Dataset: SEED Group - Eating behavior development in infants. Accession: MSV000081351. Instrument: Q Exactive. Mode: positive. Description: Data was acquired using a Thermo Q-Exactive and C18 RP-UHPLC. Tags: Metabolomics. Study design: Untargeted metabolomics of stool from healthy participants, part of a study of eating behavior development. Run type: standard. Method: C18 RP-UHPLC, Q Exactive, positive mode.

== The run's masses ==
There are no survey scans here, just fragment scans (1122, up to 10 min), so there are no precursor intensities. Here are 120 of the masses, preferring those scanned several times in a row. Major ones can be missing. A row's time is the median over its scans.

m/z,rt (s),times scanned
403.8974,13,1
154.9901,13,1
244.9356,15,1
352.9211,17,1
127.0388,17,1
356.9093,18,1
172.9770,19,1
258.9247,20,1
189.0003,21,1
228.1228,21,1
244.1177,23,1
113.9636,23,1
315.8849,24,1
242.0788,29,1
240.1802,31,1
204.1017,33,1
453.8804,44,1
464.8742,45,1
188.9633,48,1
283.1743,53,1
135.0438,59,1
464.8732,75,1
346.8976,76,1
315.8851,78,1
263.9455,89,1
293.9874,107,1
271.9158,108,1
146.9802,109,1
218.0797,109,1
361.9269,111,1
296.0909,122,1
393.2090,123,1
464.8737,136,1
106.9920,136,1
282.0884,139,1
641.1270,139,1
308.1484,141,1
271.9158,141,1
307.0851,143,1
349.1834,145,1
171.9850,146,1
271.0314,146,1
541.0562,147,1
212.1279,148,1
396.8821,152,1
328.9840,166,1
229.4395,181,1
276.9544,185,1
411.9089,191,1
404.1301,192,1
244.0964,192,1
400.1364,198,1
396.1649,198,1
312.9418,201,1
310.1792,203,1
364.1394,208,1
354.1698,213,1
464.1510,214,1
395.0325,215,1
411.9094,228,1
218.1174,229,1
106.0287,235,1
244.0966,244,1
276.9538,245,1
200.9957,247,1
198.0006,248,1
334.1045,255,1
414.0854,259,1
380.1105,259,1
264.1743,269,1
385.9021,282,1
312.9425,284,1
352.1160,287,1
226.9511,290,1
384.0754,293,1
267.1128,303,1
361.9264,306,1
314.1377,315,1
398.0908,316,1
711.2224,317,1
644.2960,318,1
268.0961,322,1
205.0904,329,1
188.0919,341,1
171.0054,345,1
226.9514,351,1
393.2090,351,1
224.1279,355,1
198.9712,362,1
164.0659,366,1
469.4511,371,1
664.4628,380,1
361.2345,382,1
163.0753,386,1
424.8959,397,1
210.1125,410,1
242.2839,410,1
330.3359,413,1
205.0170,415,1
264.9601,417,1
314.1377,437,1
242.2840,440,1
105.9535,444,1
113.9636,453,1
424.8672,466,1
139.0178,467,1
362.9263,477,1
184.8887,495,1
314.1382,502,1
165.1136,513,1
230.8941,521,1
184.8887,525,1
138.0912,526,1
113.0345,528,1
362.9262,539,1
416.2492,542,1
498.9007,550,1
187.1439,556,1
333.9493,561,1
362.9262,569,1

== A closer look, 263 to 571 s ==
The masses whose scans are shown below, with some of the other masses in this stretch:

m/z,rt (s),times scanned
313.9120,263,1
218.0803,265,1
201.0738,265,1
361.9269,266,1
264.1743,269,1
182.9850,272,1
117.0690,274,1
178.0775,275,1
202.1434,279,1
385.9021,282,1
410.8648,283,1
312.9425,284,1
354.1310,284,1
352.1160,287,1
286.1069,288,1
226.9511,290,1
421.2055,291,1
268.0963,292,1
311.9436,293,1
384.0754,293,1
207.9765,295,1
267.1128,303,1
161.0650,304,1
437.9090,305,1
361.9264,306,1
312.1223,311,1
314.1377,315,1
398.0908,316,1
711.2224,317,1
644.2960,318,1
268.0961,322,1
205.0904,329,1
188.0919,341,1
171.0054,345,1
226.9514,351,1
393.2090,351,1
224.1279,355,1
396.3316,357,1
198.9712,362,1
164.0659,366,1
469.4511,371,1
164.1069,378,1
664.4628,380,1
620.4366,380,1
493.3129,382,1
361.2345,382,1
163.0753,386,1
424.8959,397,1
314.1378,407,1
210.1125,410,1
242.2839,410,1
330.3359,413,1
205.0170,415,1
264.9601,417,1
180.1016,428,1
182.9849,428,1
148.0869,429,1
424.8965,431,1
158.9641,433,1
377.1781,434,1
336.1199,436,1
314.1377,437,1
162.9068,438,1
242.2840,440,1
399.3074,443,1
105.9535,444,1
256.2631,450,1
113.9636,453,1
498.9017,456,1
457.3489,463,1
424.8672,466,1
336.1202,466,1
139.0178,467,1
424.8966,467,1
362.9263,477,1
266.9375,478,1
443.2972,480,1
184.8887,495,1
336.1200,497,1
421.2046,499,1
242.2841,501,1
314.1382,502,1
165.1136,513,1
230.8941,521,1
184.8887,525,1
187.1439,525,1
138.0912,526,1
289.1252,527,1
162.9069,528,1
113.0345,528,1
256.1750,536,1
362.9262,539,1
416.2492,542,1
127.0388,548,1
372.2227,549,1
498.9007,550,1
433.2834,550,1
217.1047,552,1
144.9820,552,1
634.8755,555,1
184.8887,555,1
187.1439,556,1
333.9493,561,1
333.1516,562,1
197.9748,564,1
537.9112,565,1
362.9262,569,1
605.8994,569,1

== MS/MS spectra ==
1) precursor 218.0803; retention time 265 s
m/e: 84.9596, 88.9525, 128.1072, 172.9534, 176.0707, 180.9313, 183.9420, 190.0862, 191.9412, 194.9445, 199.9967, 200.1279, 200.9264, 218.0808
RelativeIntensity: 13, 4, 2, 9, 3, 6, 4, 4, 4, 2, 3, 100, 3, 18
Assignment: Ion formula probably C12H12NO3+. This scan alone may not settle the call.

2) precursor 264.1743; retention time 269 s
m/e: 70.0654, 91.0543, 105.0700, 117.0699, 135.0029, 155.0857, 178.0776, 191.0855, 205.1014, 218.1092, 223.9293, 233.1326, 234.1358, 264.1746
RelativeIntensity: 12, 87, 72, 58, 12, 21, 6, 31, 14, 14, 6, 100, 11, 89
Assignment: Likely Nortriptyline, CNCCC=C1c2ccccc2CCc2ccccc21 (C19H21N, [M+H]+). Likely class: Dibenzocycloheptenes.
Chance of each structure for C19H21N [M+H]+: Nortriptyline, CNCCC=C1c2ccccc2CCc2ccccc21 75%; other 25%
Peak assignments: 70.0654 = C4H8N+ (loss of C15H14); 91.0543 = C7H7+ benzyl/tropylium; 105.0700 = C8H9+ (loss of C11H13N); 117.0699 = C9H9+ (loss of C10H13N); 155.0857 = C12H11+ (loss of C7H11N); 191.0855 = C15H11+ (loss of C4H11N); 205.1014 = C16H13+ (*C=C1c2ccccc2CCc2ccccc21); 218.1092 = C17H14+•; 233.1326 = C18H17+ (loss of CH5N); 264.1746 = C19H22N+ (precursor)

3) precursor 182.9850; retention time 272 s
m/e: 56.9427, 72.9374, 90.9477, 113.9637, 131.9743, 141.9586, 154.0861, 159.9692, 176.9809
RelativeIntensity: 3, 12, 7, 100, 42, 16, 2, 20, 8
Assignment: Reads as inorganic or metal-containing ion.

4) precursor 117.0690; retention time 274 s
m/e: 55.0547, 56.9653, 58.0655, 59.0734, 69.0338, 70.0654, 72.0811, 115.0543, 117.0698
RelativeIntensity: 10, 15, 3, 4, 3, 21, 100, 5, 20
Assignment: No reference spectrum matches. Formula: undetermined. Fragments with one fitting formula: 55.0547 C4H7+.

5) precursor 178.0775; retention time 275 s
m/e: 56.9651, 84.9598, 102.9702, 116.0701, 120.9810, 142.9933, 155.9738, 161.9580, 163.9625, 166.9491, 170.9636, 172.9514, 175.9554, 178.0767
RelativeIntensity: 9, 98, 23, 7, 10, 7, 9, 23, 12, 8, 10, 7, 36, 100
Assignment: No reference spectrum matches. Formula: undetermined. Fragments with one fitting formula: 116.0701 C5H10NO2+.

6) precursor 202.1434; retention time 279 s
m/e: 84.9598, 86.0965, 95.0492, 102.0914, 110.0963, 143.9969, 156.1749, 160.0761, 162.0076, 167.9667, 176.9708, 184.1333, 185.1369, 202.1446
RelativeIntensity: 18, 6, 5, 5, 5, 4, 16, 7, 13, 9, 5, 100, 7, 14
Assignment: Ion formula probably C10H20NO3+.
Peak assignments: 86.0965 = C5H12N+ (loss of C5H8O3); 95.0492 = C6H7O+; 102.0914 = C5H12NO+ (loss of C5H8O2); 110.0963 = C7H12N+ (loss of C3H8O3); 184.1333 = C10H18NO2+ (loss of H2O); 202.1446 = C10H20NO3+ (precursor)

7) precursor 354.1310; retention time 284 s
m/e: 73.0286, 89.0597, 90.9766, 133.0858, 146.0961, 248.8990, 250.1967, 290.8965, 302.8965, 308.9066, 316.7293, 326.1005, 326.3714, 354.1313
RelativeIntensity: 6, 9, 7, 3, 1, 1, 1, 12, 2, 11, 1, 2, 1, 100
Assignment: The ion is C18H21NNaO5+. Another ion of the same compound would help confirm this.

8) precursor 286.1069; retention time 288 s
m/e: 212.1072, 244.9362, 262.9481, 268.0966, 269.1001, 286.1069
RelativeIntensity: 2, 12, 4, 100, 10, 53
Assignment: Likely Coumarin 343, O=C(O)c1cc2cc3c4c(c2oc1=O)CCCN4CCC3 (C16H15NO4, [M+H]+). Likely class: Coumarins and derivatives.
Chance of each structure for C16H15NO4 [M+H]+: Coumarin 343, O=C(O)c1cc2cc3c4c(c2oc1=O)CCCN4CCC3 75%; other 25%
Peak assignments: 268.0966 = C16H14NO3+ (loss of H2O); 286.1069 = C16H16NO4+ (precursor)

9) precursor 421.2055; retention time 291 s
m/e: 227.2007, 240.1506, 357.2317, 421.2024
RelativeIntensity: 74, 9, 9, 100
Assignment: Likely formula C17H34O10 ([M+Na]+, ion C17H34NaO10+). Another ion of the same compound would help confirm this.
Peak assignments: 227.2007 = C14H27O2+ (loss of C3H7NaO8); 421.2024 = C17H34NaO10+ (precursor)

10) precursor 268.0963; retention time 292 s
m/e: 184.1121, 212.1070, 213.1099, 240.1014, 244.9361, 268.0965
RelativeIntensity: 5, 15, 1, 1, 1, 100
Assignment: Appears at about the same time as scan 8, and the two masses fit one molecule, C16H15NO4, as [M+H]+ there and [M+H-H2O]+ here. The ion is then C16H14NO3+.
Peak assignments: 184.1121 = C13H14N+ (loss of C3O3); 212.1070 = C14H14NO+ (loss of C2O2); 240.1014 = C15H14NO2+ (loss of CO); 268.0965 = C16H14NO3+ (precursor)

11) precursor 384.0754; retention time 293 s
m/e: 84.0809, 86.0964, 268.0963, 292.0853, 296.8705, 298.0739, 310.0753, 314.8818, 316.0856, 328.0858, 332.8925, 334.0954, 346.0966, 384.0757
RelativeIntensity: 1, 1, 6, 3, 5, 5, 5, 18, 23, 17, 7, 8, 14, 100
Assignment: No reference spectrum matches. Formula: undetermined. Precursor loses C2H2O3 to 310.0753. Fragments with one fitting formula: 86.0964 C5H12N+, 84.0809 C5H10N+.

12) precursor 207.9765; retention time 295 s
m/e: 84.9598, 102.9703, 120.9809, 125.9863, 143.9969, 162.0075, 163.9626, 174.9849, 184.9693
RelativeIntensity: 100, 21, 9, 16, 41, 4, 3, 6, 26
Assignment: Reads as inorganic or metal-containing ion.

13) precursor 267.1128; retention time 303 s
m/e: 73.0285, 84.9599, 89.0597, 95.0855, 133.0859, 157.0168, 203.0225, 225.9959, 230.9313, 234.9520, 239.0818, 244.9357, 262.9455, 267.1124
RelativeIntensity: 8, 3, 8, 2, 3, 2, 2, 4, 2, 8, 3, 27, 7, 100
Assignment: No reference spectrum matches. Formula: undetermined. Fragments with one fitting formula: 95.0855 C7H11+, 89.0597 C4H9O2+, 73.0285 C3H5O2+. Possible markers: 89.0597 (polyethylene glycol unit).

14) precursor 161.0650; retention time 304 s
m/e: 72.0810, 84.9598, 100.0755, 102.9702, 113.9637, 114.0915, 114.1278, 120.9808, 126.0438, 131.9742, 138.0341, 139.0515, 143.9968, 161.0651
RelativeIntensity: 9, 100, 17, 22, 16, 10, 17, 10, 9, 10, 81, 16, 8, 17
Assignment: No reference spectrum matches. Formula: undetermined.

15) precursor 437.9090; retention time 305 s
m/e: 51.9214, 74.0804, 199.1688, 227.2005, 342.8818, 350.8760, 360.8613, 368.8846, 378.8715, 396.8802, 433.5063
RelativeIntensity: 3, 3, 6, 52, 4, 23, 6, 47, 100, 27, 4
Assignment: Reads as inorganic or metal-containing ion.

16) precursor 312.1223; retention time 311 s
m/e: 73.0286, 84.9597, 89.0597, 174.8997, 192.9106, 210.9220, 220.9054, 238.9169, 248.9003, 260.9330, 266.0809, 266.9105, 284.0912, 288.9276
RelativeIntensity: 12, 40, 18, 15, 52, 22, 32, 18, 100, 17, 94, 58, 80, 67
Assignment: The ion is C18H18NO4+. Much of the strong signal is not assigned to this ion.

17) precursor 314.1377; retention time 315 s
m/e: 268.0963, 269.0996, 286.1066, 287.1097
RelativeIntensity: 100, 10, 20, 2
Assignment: Likely Coumarin 314, CCOC(=O)c1cc2cc3c4c(c2oc1=O)CCCN4CCC3 (C18H19NO4, [M+H]+). Likely class: Coumarins and derivatives.
Chance of each structure for C18H19NO4 [M+H]+: Coumarin 314, CCOC(=O)c1cc2cc3c4c(c2oc1=O)CCCN4CCC3 89%; other 11%
Peak assignments: 268.0963 = C16H14NO3+ (loss of C2H6O); 286.1066 = C16H16NO4+ (loss of C2H4)

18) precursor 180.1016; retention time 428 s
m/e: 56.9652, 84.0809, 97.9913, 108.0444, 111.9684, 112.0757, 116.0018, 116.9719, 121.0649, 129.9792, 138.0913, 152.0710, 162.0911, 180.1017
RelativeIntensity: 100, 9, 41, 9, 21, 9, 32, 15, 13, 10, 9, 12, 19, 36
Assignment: Likely formula C10H13NO2 ([M+H]+, ion C10H14NO2+). Much of the strong signal is not assigned to this ion.

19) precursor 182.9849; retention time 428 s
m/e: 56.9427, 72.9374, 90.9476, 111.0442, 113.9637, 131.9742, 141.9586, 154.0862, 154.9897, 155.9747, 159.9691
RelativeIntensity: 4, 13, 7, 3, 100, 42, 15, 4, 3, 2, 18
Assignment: Reads as inorganic or metal-containing ion.

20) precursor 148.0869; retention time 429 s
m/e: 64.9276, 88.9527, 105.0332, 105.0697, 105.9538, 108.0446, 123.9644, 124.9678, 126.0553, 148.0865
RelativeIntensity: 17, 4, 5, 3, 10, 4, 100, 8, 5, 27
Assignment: Ion formula probably C8H10N3+. This scan alone may not settle the call. Much of the strong signal is not assigned to this ion.

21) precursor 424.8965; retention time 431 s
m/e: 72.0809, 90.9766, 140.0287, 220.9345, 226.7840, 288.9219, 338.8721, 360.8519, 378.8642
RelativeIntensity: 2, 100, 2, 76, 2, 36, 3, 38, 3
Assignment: Reads as inorganic or metal-containing ion.

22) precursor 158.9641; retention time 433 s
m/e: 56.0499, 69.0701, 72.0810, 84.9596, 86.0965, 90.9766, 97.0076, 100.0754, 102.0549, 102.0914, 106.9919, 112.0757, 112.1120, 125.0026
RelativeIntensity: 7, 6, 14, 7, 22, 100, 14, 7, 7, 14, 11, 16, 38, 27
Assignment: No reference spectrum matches. Formula: undetermined.

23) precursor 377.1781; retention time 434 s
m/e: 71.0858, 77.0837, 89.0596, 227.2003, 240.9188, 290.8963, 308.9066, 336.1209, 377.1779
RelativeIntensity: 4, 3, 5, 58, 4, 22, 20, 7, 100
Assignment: Ion formula probably C15H30NaO9+. Another ion of the same compound would help confirm this.
Peak assignments: 71.0858 = C5H11+; 89.0596 = C4H9O2+; 377.1779 = C15H30NaO9+ (precursor)

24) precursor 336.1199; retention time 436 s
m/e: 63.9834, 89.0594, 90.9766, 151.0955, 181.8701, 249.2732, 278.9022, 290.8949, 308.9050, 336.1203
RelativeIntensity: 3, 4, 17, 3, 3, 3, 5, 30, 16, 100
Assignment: Ion formula probably C18H19NNaO4+.

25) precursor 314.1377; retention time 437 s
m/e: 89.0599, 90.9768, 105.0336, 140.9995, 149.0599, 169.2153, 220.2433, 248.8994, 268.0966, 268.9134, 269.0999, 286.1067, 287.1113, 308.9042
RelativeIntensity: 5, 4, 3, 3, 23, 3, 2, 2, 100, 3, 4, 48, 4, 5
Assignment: [M+H]+ of C18H19NO4; best candidate, uncertain: Coumarin 314, CCOC(=O)c1cc2cc3c4c(c2oc1=O)CCCN4CCC3. Likely class: Coumarins and derivatives.
Chance of each structure for C18H19NO4 [M+H]+: Coumarin 314, CCOC(=O)c1cc2cc3c4c(c2oc1=O)CCCN4CCC3 56%; other 44%
Peak assignments: 149.0599 = C9H9O2+ (loss of C9H11NO2); 268.0966 = C16H14NO3+ (loss of C2H6O); 286.1067 = C16H16NO4+ (loss of C2H4)

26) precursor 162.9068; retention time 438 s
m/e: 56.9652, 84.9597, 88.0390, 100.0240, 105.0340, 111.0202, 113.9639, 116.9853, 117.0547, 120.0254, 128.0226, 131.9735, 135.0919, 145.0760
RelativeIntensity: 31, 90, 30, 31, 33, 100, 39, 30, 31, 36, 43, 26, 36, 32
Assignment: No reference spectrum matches. Formula: undetermined.

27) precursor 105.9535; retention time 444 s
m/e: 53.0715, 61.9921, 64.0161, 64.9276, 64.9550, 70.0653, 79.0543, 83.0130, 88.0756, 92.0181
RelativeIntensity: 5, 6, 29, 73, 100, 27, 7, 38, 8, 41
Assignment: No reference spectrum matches. Formula: undetermined.

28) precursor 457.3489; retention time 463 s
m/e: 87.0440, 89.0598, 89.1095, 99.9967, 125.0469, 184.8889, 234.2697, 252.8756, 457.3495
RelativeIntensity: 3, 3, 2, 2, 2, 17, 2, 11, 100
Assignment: The ion is C24H50NaO6+. Another ion of the same compound would help confirm this.

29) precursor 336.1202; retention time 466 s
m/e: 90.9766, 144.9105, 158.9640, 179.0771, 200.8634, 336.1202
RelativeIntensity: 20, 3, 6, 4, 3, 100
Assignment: The ion is C18H19NNaO4+. Another ion of the same compound would help confirm this.

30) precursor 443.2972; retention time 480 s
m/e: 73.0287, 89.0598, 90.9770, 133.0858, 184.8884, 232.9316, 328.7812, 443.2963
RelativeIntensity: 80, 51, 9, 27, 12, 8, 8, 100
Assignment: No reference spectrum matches. Tentative formulas, best first: C22H44NaO7+ 0.26. Fragments with one fitting formula: 89.0598 C4H9O2+, 73.0287 C3H5O2+. Possible markers: 89.0598 (polyethylene glycol unit).

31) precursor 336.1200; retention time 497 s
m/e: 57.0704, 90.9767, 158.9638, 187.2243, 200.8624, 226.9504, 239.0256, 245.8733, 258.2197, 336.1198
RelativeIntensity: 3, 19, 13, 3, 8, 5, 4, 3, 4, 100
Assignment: The ion is C18H19NNaO4+. Another ion of the same compound would help confirm this.

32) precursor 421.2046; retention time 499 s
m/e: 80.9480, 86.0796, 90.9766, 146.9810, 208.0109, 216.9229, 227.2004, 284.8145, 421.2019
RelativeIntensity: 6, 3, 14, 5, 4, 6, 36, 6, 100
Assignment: Ion formula probably C17H34NaO10+. Another ion of the same compound would help confirm this.

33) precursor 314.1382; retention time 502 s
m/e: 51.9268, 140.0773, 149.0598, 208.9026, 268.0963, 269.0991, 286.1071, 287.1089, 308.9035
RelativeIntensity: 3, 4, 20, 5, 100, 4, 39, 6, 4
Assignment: Likely Coumarin 314, CCOC(=O)c1cc2cc3c4c(c2oc1=O)CCCN4CCC3 or a close isomer (C18H19NO4, [M+H]+). Likely class: Coumarins and derivatives.
Chance of each structure for C18H19NO4 [M+H]+: Coumarin 314, CCOC(=O)c1cc2cc3c4c(c2oc1=O)CCCN4CCC3 47%; other 53%
Peak assignments: 149.0598 = C9H9O2+ (loss of C9H11NO2); 268.0963 = C16H14NO3+ (loss of C2H6O); 286.1071 = C16H16NO4+ (loss of C2H4)

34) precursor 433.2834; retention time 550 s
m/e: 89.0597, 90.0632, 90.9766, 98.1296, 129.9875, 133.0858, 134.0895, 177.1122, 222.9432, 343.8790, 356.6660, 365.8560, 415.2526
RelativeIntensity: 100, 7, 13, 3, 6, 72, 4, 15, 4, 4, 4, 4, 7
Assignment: [M+NH4]+ of C18H38O10; best candidate, uncertain: Nonaethylene glycol, OCCOCCOCCOCCOCCOCCOCCOCCOCCO. What was isolated is the M+1 isotope of that ion.

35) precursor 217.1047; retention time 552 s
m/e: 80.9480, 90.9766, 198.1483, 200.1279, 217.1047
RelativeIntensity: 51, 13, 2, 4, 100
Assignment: Reads as inorganic or metal-containing ion.

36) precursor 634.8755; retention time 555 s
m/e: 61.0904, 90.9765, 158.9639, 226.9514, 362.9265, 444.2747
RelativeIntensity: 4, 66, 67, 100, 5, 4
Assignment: Reads as salt cluster ion.

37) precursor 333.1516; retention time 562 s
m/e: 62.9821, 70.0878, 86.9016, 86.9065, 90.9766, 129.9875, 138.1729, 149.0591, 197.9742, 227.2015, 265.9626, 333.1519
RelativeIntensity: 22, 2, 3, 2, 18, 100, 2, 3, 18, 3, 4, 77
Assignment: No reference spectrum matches. Tentative formulas, best first: C19H25O3S+ 0.10.

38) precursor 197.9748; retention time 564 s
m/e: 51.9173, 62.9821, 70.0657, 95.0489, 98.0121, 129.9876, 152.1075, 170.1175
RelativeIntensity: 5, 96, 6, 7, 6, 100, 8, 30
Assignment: Reads as inorganic or metal-containing ion.

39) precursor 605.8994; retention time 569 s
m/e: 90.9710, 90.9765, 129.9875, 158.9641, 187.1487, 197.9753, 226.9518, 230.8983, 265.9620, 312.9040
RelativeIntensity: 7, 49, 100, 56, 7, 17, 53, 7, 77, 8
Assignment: Reads as inorganic or metal-containing ion.

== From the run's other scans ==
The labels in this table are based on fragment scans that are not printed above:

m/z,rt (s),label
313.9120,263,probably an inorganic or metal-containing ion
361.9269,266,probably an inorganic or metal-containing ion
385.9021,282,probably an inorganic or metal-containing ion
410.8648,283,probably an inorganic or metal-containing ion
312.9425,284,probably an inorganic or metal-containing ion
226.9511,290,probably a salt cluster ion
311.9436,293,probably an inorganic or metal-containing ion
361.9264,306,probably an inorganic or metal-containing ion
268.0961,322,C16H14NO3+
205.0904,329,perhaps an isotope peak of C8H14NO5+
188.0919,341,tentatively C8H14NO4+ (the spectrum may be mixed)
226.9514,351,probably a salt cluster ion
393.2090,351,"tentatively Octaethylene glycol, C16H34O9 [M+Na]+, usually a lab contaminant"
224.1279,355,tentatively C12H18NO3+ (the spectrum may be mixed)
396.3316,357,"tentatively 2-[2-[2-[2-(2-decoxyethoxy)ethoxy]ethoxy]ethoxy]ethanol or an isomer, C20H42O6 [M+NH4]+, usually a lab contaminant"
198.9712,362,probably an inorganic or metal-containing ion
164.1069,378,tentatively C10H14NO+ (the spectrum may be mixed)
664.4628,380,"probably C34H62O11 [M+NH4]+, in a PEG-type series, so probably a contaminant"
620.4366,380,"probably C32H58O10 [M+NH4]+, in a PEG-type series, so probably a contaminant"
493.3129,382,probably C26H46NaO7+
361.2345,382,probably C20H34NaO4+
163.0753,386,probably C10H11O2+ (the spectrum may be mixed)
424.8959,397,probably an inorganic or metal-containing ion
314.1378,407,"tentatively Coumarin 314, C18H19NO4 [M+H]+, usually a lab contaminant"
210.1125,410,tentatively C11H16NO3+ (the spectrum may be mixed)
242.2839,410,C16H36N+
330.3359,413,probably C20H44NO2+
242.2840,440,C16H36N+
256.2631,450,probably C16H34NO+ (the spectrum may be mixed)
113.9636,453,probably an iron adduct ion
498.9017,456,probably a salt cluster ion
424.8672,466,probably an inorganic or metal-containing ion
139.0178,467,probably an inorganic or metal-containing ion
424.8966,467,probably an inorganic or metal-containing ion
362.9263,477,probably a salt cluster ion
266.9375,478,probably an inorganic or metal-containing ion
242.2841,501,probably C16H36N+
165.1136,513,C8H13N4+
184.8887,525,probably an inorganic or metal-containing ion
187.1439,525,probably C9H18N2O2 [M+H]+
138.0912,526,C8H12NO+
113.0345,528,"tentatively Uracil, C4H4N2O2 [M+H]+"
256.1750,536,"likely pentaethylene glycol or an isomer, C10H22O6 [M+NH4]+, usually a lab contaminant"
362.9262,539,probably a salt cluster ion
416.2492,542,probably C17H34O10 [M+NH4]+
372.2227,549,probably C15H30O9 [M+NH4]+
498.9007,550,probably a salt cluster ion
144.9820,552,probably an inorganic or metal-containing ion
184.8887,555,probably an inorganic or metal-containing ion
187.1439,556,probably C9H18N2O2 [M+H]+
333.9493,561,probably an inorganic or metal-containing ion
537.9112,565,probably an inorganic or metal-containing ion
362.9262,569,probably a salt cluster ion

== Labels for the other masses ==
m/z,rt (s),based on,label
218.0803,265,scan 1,tentatively C12H12NO3+
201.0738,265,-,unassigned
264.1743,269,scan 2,"likely Nortriptyline, C19H21N [M+H]+"
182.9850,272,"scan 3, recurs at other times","probably an inorganic or metal-containing ion (perhaps background, or a peak's tail)"
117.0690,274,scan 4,unassigned
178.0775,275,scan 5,unassigned
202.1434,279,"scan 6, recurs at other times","tentatively C10H20NO3+ (perhaps background, or a peak's tail)"
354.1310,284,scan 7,probably C18H21NNaO5+
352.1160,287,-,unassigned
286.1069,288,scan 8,"likely Coumarin 343, C16H15NO4 [M+H]+, usually a lab contaminant"
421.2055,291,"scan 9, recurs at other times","probably C17H34O10 [M+Na]+ (perhaps background, or a peak's tail)"
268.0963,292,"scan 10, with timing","probably [M+H-H2O]+ of the molecule that gives 286.1069 (likely Coumarin 343), usually a lab contaminant"
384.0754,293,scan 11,unassigned
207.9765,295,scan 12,probably an inorganic or metal-containing ion
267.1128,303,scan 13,unassigned
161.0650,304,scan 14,unassigned
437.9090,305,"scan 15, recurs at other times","probably an inorganic or metal-containing ion (perhaps background, or a peak's tail)"
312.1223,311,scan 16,probably C18H18NO4+ (the spectrum may be mixed)
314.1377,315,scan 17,"likely Coumarin 314, C18H19NO4 [M+H]+, usually a lab contaminant"
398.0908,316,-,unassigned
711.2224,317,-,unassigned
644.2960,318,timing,"probably [2M+NH4]+ of the molecule that gives 314.1377 (likely Coumarin 314), usually a lab contaminant"
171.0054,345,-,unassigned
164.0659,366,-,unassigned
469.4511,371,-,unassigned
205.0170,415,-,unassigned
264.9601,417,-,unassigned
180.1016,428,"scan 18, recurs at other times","probably C10H13NO2 [M+H]+ (the spectrum may be mixed) (perhaps background, or a peak's tail)"
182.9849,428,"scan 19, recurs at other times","probably an inorganic or metal-containing ion (perhaps background, or a peak's tail)"
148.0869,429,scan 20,tentatively C8H10N3+ (the spectrum may be mixed)
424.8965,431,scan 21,probably an inorganic or metal-containing ion
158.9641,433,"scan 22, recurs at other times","unassigned (perhaps background, or a peak's tail)"
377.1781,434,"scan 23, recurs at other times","tentatively C15H30NaO9+ (perhaps background, or a peak's tail)"
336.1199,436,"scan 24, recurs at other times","tentatively C18H19NNaO4+ (perhaps background, or a peak's tail)"
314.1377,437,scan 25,"tentatively Coumarin 314, C18H19NO4 [M+H]+, usually a lab contaminant"
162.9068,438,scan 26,unassigned
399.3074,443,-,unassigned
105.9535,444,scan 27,unassigned
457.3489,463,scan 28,probably C24H50NaO6+
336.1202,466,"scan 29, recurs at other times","probably C18H19NNaO4+ (perhaps background, or a peak's tail)"
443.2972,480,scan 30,unassigned
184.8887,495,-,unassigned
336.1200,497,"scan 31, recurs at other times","probably C18H19NNaO4+ (perhaps background, or a peak's tail)"
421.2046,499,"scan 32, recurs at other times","tentatively C17H34NaO10+ (perhaps background, or a peak's tail)"
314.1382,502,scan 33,"likely Coumarin 314 or an isomer, C18H19NO4 [M+H]+, usually a lab contaminant"
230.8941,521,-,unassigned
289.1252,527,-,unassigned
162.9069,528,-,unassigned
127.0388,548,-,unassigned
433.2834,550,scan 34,perhaps an isotope peak of C18H42NO10+
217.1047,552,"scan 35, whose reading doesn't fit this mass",unassigned
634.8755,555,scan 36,probably a salt cluster ion
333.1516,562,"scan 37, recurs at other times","unassigned (perhaps background, or a peak's tail)"
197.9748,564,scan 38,probably an inorganic or metal-containing ion
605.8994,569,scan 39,probably an inorganic or metal-containing ion

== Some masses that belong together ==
- At 288 s, 2 masses probably come from one molecule, likely Coumarin 343 (C16H15NO4), usually a lab contaminant: 286.1069 [M+H]+ and 268.0963 [M+H-H2O]+.
- At 315 s, 2 masses probably come from one molecule, likely Coumarin 314 (C18H19NO4), usually a lab contaminant: 314.1377 [M+H]+ and 644.2960 [2M+NH4]+.